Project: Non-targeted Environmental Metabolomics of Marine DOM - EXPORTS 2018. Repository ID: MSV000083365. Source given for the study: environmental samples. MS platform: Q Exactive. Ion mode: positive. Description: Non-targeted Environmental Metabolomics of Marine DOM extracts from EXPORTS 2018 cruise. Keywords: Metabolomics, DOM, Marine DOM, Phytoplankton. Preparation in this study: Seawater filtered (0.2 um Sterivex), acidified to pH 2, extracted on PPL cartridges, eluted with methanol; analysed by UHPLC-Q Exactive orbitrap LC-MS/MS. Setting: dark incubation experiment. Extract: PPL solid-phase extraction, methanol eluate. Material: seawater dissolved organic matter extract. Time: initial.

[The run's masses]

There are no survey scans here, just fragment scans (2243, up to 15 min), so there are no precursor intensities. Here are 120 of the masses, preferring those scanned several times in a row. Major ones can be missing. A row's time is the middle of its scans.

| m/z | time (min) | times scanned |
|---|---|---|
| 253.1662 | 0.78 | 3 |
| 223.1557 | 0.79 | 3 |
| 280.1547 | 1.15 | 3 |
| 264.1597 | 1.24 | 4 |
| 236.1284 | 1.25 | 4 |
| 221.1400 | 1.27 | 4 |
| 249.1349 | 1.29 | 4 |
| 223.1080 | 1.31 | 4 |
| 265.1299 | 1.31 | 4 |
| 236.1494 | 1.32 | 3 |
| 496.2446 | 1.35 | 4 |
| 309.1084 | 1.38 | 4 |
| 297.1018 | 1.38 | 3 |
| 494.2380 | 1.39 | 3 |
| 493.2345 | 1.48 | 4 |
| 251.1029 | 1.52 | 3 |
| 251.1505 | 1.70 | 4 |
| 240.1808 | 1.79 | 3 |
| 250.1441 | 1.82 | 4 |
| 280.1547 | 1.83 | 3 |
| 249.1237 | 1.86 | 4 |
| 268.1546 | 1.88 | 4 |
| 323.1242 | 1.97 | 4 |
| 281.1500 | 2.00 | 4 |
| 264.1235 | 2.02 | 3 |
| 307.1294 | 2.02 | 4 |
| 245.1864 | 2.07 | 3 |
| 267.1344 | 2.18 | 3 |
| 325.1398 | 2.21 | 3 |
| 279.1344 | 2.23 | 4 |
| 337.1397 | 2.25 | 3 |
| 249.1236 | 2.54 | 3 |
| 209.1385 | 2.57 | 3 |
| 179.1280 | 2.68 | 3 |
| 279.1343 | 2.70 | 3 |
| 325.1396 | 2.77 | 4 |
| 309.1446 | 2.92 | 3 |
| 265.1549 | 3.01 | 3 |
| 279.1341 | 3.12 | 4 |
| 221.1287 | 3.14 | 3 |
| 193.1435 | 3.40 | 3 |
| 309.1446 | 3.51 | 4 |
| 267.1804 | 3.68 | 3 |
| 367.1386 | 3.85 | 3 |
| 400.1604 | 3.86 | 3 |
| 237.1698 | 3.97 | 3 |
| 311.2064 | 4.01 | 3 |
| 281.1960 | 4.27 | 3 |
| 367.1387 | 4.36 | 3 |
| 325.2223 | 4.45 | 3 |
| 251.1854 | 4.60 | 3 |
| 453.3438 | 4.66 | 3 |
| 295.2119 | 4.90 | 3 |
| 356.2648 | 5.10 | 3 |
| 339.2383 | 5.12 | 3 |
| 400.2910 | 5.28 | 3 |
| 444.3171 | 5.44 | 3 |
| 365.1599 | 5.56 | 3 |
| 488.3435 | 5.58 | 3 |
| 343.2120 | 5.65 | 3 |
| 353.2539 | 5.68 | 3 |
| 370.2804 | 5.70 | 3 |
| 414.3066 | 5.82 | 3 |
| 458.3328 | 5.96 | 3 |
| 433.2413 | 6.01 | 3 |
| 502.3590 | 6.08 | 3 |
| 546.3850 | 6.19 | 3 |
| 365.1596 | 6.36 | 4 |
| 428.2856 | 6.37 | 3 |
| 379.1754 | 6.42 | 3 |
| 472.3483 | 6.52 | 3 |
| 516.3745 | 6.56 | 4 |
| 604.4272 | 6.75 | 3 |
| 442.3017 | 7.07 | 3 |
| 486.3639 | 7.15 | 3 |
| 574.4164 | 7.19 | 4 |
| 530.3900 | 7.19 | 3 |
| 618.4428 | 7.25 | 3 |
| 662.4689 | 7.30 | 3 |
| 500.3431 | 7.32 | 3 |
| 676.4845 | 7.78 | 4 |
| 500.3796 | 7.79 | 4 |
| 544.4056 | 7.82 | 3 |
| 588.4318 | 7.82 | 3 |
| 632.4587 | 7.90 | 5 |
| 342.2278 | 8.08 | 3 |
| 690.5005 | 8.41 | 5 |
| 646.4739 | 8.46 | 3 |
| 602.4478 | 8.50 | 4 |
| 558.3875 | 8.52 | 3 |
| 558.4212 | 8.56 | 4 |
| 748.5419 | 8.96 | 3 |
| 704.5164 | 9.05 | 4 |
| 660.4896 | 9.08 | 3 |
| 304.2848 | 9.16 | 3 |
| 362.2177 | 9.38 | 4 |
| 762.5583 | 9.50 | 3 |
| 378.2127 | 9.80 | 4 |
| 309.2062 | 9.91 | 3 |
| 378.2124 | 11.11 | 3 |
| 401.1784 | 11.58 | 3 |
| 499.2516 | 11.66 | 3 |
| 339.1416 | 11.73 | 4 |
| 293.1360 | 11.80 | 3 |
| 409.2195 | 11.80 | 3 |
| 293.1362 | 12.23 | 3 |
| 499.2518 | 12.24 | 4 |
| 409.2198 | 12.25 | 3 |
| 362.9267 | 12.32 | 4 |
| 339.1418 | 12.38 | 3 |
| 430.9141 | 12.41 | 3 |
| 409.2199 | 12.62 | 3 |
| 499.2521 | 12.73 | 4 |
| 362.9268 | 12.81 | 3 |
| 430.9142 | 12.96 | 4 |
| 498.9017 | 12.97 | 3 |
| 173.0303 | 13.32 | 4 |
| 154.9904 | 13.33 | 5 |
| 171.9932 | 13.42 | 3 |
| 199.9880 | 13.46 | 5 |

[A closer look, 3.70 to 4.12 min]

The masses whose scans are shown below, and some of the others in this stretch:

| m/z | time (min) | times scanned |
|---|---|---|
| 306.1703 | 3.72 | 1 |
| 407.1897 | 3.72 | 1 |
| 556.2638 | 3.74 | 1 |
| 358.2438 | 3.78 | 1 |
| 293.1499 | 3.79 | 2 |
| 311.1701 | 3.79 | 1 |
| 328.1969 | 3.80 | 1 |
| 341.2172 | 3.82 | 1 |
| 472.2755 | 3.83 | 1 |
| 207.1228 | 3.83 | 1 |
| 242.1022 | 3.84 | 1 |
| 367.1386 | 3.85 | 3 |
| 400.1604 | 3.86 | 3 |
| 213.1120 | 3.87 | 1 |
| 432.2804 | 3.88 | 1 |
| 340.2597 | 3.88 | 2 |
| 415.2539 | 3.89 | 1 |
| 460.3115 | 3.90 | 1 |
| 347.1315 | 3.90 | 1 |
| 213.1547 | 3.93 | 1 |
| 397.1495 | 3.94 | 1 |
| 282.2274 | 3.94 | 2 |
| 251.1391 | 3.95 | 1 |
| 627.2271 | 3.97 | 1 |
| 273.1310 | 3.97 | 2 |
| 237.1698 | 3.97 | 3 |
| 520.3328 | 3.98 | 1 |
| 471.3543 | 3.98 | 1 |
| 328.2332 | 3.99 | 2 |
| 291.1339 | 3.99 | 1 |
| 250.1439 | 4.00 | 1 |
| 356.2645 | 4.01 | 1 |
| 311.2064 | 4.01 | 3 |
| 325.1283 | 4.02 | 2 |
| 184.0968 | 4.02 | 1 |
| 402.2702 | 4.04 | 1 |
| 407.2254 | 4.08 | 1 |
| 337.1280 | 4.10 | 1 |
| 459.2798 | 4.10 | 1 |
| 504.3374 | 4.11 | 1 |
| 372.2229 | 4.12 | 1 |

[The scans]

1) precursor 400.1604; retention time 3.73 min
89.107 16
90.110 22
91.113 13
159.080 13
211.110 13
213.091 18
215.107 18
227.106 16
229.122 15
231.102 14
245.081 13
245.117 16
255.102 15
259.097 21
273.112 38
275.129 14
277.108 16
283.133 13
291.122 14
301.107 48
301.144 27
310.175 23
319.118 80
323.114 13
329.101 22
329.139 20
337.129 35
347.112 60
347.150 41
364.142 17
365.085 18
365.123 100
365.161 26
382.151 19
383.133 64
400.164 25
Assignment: The ion is C18H26NO9+.

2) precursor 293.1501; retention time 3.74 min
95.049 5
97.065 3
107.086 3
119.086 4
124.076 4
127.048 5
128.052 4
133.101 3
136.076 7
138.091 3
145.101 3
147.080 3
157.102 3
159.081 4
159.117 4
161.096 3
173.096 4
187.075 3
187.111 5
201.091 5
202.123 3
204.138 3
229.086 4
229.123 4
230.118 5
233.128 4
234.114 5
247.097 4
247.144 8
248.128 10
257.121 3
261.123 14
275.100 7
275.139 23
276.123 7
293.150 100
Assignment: Losses from the precursor: H2O to 275.139, CH4O to 261.123, CH3NO to 248.128, CH2O2 to 247.144. Ion C15H21N2O4+, likely [M+H]+ of C15H20N2O4; structure open.
Chance of each structure for C15H20N2O4 [M+H]+:
Bripiodionen, CC(C)C1OC(=C2C(=O)C(CC(N)=O)N=C2O)C=CC1C 6%
Epiderstatin, CC1CC(C)C(O)=NC1=CC(=O)CC1CC(=O)N=C(O)C1 5%
other 89%

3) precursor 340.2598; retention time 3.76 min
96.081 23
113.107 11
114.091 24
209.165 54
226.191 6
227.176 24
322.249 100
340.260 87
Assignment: Losses from the precursor: H2O to 322.249. [M+H]+ of C18H33N3O3, probably O=C1CCCCCNC(=O)CCCCCNC(=O)CCCCCN1. Class: Lactams.
Chance of each structure for C18H33N3O3 [M+H]+:
O=C1CCCCCNC(=O)CCCCCNC(=O)CCCCCN1 75%
other 25%

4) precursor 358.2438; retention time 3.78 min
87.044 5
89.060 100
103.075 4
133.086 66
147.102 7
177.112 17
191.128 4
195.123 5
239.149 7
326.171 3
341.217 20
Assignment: Ion C15H36NO8+, likely [M+NH4]+ of C15H32O8; structure open. Class: Organooxygen compounds.

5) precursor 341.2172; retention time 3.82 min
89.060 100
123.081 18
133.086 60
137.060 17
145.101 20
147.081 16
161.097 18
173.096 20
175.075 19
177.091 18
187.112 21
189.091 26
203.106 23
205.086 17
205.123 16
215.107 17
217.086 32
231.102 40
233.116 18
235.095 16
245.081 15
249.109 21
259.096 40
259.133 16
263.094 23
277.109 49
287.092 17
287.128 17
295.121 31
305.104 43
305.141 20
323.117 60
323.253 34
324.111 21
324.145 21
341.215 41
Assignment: Comes out with scan 4, and together they fit one molecule, C15H32O8, as [M+NH4]+ there and [M+H]+ here. So this ion is probably C15H33O8+.

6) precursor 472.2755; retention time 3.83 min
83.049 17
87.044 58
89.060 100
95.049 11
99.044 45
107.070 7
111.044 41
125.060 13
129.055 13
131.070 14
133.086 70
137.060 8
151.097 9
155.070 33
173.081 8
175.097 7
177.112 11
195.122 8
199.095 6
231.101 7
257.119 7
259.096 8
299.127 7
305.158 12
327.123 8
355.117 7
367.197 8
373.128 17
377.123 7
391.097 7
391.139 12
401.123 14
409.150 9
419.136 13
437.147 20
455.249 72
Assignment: Ion C20H42NO11+, likely [M+NH4]+ of C20H38O11; structure open.
Chance of each structure for C20H38O11 [M+NH4]+:
OCCOCCOCCOCCOC1COC2C(OCCOCCOCCO)COC12 (in silico) 12%
OCCOCCOCCOCCOC=COC=COCCOCCOCCOCCO (in silico) 3%
other 85%

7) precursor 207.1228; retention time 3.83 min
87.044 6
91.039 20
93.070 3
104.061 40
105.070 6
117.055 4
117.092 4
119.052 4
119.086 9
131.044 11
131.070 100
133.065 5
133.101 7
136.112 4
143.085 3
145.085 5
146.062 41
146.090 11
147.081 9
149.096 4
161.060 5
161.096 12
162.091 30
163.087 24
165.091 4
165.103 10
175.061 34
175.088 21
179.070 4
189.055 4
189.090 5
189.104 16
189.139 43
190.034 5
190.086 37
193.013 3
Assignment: Small ions: 165.103 C9H13N2O+, 131.070 C6H11O3+, 91.039 C3H7O3+, 87.044 C4H7O2+.

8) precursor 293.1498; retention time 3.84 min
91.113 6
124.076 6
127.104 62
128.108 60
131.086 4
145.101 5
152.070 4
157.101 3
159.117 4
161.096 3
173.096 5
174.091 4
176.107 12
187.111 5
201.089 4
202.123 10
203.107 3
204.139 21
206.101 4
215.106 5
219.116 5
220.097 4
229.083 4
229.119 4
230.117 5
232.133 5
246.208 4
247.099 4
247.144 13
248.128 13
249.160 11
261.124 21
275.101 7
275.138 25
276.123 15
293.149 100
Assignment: Losses from the precursor: NH3 to 276.123, H2O to 275.138, CH4O to 261.124, CH3NO to 248.128. Tentative composition C15H21N2O4+.

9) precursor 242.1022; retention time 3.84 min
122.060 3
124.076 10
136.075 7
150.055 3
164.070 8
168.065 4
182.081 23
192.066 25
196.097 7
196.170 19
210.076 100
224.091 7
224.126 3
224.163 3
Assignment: Ion C11H16NO5+, likely [M+H]+ of C11H15NO5; structure open.

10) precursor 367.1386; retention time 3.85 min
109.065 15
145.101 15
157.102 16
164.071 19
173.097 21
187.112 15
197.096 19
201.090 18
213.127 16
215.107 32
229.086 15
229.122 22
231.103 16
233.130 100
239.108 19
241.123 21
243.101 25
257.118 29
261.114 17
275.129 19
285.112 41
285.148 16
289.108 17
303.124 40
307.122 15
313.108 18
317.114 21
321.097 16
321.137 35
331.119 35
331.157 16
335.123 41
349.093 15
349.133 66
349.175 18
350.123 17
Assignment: Losses from the precursor: 2 H2O to 331.119, C2H6O to 321.097, 3 H2O to 313.108. Ion C18H23O8+, likely [M+H]+ of C18H22O8; structure open.

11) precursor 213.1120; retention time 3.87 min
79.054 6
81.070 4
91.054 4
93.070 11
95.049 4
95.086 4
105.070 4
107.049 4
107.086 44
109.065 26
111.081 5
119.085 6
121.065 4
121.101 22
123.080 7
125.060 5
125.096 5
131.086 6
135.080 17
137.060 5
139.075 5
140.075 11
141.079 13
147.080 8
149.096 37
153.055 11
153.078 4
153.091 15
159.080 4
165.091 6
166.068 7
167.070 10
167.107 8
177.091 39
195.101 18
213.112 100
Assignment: Ion C11H17O4+, likely [M+H]+ of C11H16O4; structure open.

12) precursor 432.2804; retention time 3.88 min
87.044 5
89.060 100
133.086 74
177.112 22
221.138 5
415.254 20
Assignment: Losses from the precursor: NH3 to 415.254. [M+NH4]+ of C18H38O10, probably Nonaethylene glycol, OCCOCCOCCOCCOCCOCCOCCOCCOCCO.
Chance of each structure for C18H38O10 [M+NH4]+:
Nonaethylene glycol, OCCOCCOCCOCCOCCOCCOCCOCCOCCO 88%
other 12%

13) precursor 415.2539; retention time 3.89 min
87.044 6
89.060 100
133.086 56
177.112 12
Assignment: Appears at about the same time as scan 12, and together they fit one molecule, C18H38O10, as [M+NH4]+ there and [M+H]+ here. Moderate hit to Nonaethylene glycol, C(COCCOCCOCCOCCO)OCCOCCOCCOCCO; C18H38O10 as [M+H]+. The formula is firmer than the structure. Class: Organic oxygen compounds > Organooxygen compounds.

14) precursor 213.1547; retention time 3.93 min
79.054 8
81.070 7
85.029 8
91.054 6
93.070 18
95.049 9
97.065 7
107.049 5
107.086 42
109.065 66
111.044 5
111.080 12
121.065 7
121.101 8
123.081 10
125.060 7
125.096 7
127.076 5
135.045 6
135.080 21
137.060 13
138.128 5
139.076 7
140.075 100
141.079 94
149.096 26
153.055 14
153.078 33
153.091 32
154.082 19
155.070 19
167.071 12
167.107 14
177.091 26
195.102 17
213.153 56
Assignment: Losses from the precursor: C3H9N to 154.082. Small ions: 138.128 C9H16N+.

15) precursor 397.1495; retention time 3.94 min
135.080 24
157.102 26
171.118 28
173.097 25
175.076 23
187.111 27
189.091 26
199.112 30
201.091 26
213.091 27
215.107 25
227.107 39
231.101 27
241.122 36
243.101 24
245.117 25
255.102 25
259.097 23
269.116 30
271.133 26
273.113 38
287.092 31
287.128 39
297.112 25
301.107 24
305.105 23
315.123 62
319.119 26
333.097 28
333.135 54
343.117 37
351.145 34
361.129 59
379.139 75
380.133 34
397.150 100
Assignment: Ion C19H25O9+, likely [M+H]+ of C19H24O9; structure open.

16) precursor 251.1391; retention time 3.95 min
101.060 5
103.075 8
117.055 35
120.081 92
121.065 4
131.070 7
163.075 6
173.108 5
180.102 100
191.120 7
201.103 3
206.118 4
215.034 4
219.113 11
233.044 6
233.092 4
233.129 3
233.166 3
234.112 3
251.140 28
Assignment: Ion C13H19N2O3+, likely [M+H]+ of C13H18N2O3; structure open. Class: Carboxylic acids and derivatives.

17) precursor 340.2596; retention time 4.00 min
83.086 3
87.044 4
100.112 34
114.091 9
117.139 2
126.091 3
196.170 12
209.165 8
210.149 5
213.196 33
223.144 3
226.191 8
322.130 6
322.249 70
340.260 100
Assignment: Ion C18H34N3O3+, likely [M+H]+ of C18H33N3O3; structure open. Class: Lactams.
Chance of each structure for C18H33N3O3 [M+H]+:
O=C1CCCCCNC(=O)CCCCC(=O)NCCCCCCN1 (in silico) 17%
O=C1CCCCCNC(=O)CCCCCNC(=O)CCCCCN1 12%
other 71%

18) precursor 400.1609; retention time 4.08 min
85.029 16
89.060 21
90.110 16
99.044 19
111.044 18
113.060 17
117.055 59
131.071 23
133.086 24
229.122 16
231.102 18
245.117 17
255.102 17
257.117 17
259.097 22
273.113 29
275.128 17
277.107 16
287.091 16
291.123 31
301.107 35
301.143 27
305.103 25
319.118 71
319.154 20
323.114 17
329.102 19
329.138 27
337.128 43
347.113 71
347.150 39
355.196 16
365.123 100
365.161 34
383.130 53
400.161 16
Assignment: Ion C18H26NO9+, likely [M+NH4]+ of C18H22O9; structure open.

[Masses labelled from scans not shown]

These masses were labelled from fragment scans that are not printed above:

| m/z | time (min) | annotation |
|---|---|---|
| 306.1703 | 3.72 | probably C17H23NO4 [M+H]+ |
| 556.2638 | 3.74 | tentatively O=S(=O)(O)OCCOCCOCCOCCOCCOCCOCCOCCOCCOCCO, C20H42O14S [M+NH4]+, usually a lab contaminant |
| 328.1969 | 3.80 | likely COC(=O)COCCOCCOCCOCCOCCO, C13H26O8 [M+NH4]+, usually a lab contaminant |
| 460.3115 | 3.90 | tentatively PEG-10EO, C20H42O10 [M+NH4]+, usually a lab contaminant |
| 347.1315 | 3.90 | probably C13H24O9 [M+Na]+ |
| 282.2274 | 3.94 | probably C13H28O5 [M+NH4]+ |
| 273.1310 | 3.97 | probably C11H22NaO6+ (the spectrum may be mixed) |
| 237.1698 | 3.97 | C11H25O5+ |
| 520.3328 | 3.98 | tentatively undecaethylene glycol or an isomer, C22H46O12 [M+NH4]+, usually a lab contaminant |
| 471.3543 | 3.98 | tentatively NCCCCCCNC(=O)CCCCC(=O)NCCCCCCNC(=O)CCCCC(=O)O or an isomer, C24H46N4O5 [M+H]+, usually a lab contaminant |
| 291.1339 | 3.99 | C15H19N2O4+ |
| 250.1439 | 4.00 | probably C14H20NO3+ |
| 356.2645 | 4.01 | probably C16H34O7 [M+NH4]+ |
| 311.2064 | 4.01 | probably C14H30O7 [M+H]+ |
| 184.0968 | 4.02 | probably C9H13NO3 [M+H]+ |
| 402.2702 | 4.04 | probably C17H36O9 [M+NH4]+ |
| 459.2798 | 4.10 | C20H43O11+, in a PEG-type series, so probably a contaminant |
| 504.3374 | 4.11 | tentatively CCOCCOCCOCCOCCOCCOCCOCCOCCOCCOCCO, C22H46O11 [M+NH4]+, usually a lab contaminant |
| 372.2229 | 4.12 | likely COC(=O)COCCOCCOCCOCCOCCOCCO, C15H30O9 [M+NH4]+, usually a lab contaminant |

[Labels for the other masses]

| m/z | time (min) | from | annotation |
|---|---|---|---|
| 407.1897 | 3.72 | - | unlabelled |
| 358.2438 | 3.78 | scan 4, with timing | probably [M+NH4]+ of the molecule that gives 341.2172 (C15H32O8) |
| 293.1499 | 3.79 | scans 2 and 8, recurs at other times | probably C15H20N2O4 [M+H]+ (perhaps background, or a peak's tail) |
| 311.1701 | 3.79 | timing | probably [M+H]+ of the molecule that gives 328.1969 (likely COC(=O)COCCOCCOCCOCCOCCO), usually a lab contaminant |
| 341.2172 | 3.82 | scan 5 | probably C15H32O8 [M+H]+ (the spectrum may be mixed) |
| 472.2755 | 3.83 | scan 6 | probably C20H38O11 [M+NH4]+ |
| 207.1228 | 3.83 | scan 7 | unlabelled |
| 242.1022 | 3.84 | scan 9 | probably C11H15NO5 [M+H]+ |
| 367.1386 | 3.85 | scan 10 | probably C18H22O8 [M+H]+ |
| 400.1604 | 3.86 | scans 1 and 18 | probably C18H22O9 [M+NH4]+ |
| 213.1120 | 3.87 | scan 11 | probably C11H16O4 [M+H]+ |
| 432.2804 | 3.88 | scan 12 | likely Nonaethylene glycol, C18H38O10 [M+NH4]+, usually a lab contaminant |
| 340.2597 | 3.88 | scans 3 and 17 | likely O=C1CCCCCNC(=O)CCCCCNC(=O)CCCCCN1, C18H33N3O3 [M+H]+, usually a lab contaminant |
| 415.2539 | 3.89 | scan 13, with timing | probably [M+H]+ of the molecule that gives 432.2804 (likely Nonaethylene glycol), usually a lab contaminant |
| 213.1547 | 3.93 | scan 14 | unlabelled |
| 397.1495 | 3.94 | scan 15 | probably C19H24O9 [M+H]+ |
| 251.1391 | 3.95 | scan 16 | probably C13H18N2O3 [M+H]+ |
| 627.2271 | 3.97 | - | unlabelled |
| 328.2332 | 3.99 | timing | probably [M+NH4]+ of the molecule that gives 311.2064 (C14H30O7) |
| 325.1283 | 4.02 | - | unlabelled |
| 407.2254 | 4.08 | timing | probably [M+Na]+ of the molecule that gives 402.2702 (C17H36O9) |
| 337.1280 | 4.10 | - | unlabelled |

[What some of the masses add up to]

- At 3.80 min, 2 masses probably come from one molecule, likely COC(=O)COCCOCCOCCOCCOCCO (C13H26O8), usually a lab contaminant: 328.1969 [M+NH4]+ and 311.1701 [M+H]+.
- At 3.82 min, 2 masses probably come from one molecule, C15H32O8: 341.2172 [M+H]+ and 358.2438 [M+NH4]+.
- At 3.88 min, 2 masses probably come from one molecule, likely Nonaethylene glycol (C18H38O10), usually a lab contaminant: 432.2804 [M+NH4]+ and 415.2539 [M+H]+.
- At 4.01 min, 2 masses probably come from one molecule, C14H30O7: 311.2064 [M+H]+ and 328.2332 [M+NH4]+.
- At 4.04 min, 2 masses probably come from one molecule, C17H36O9: 402.2702 [M+NH4]+ and 407.2254 [M+Na]+.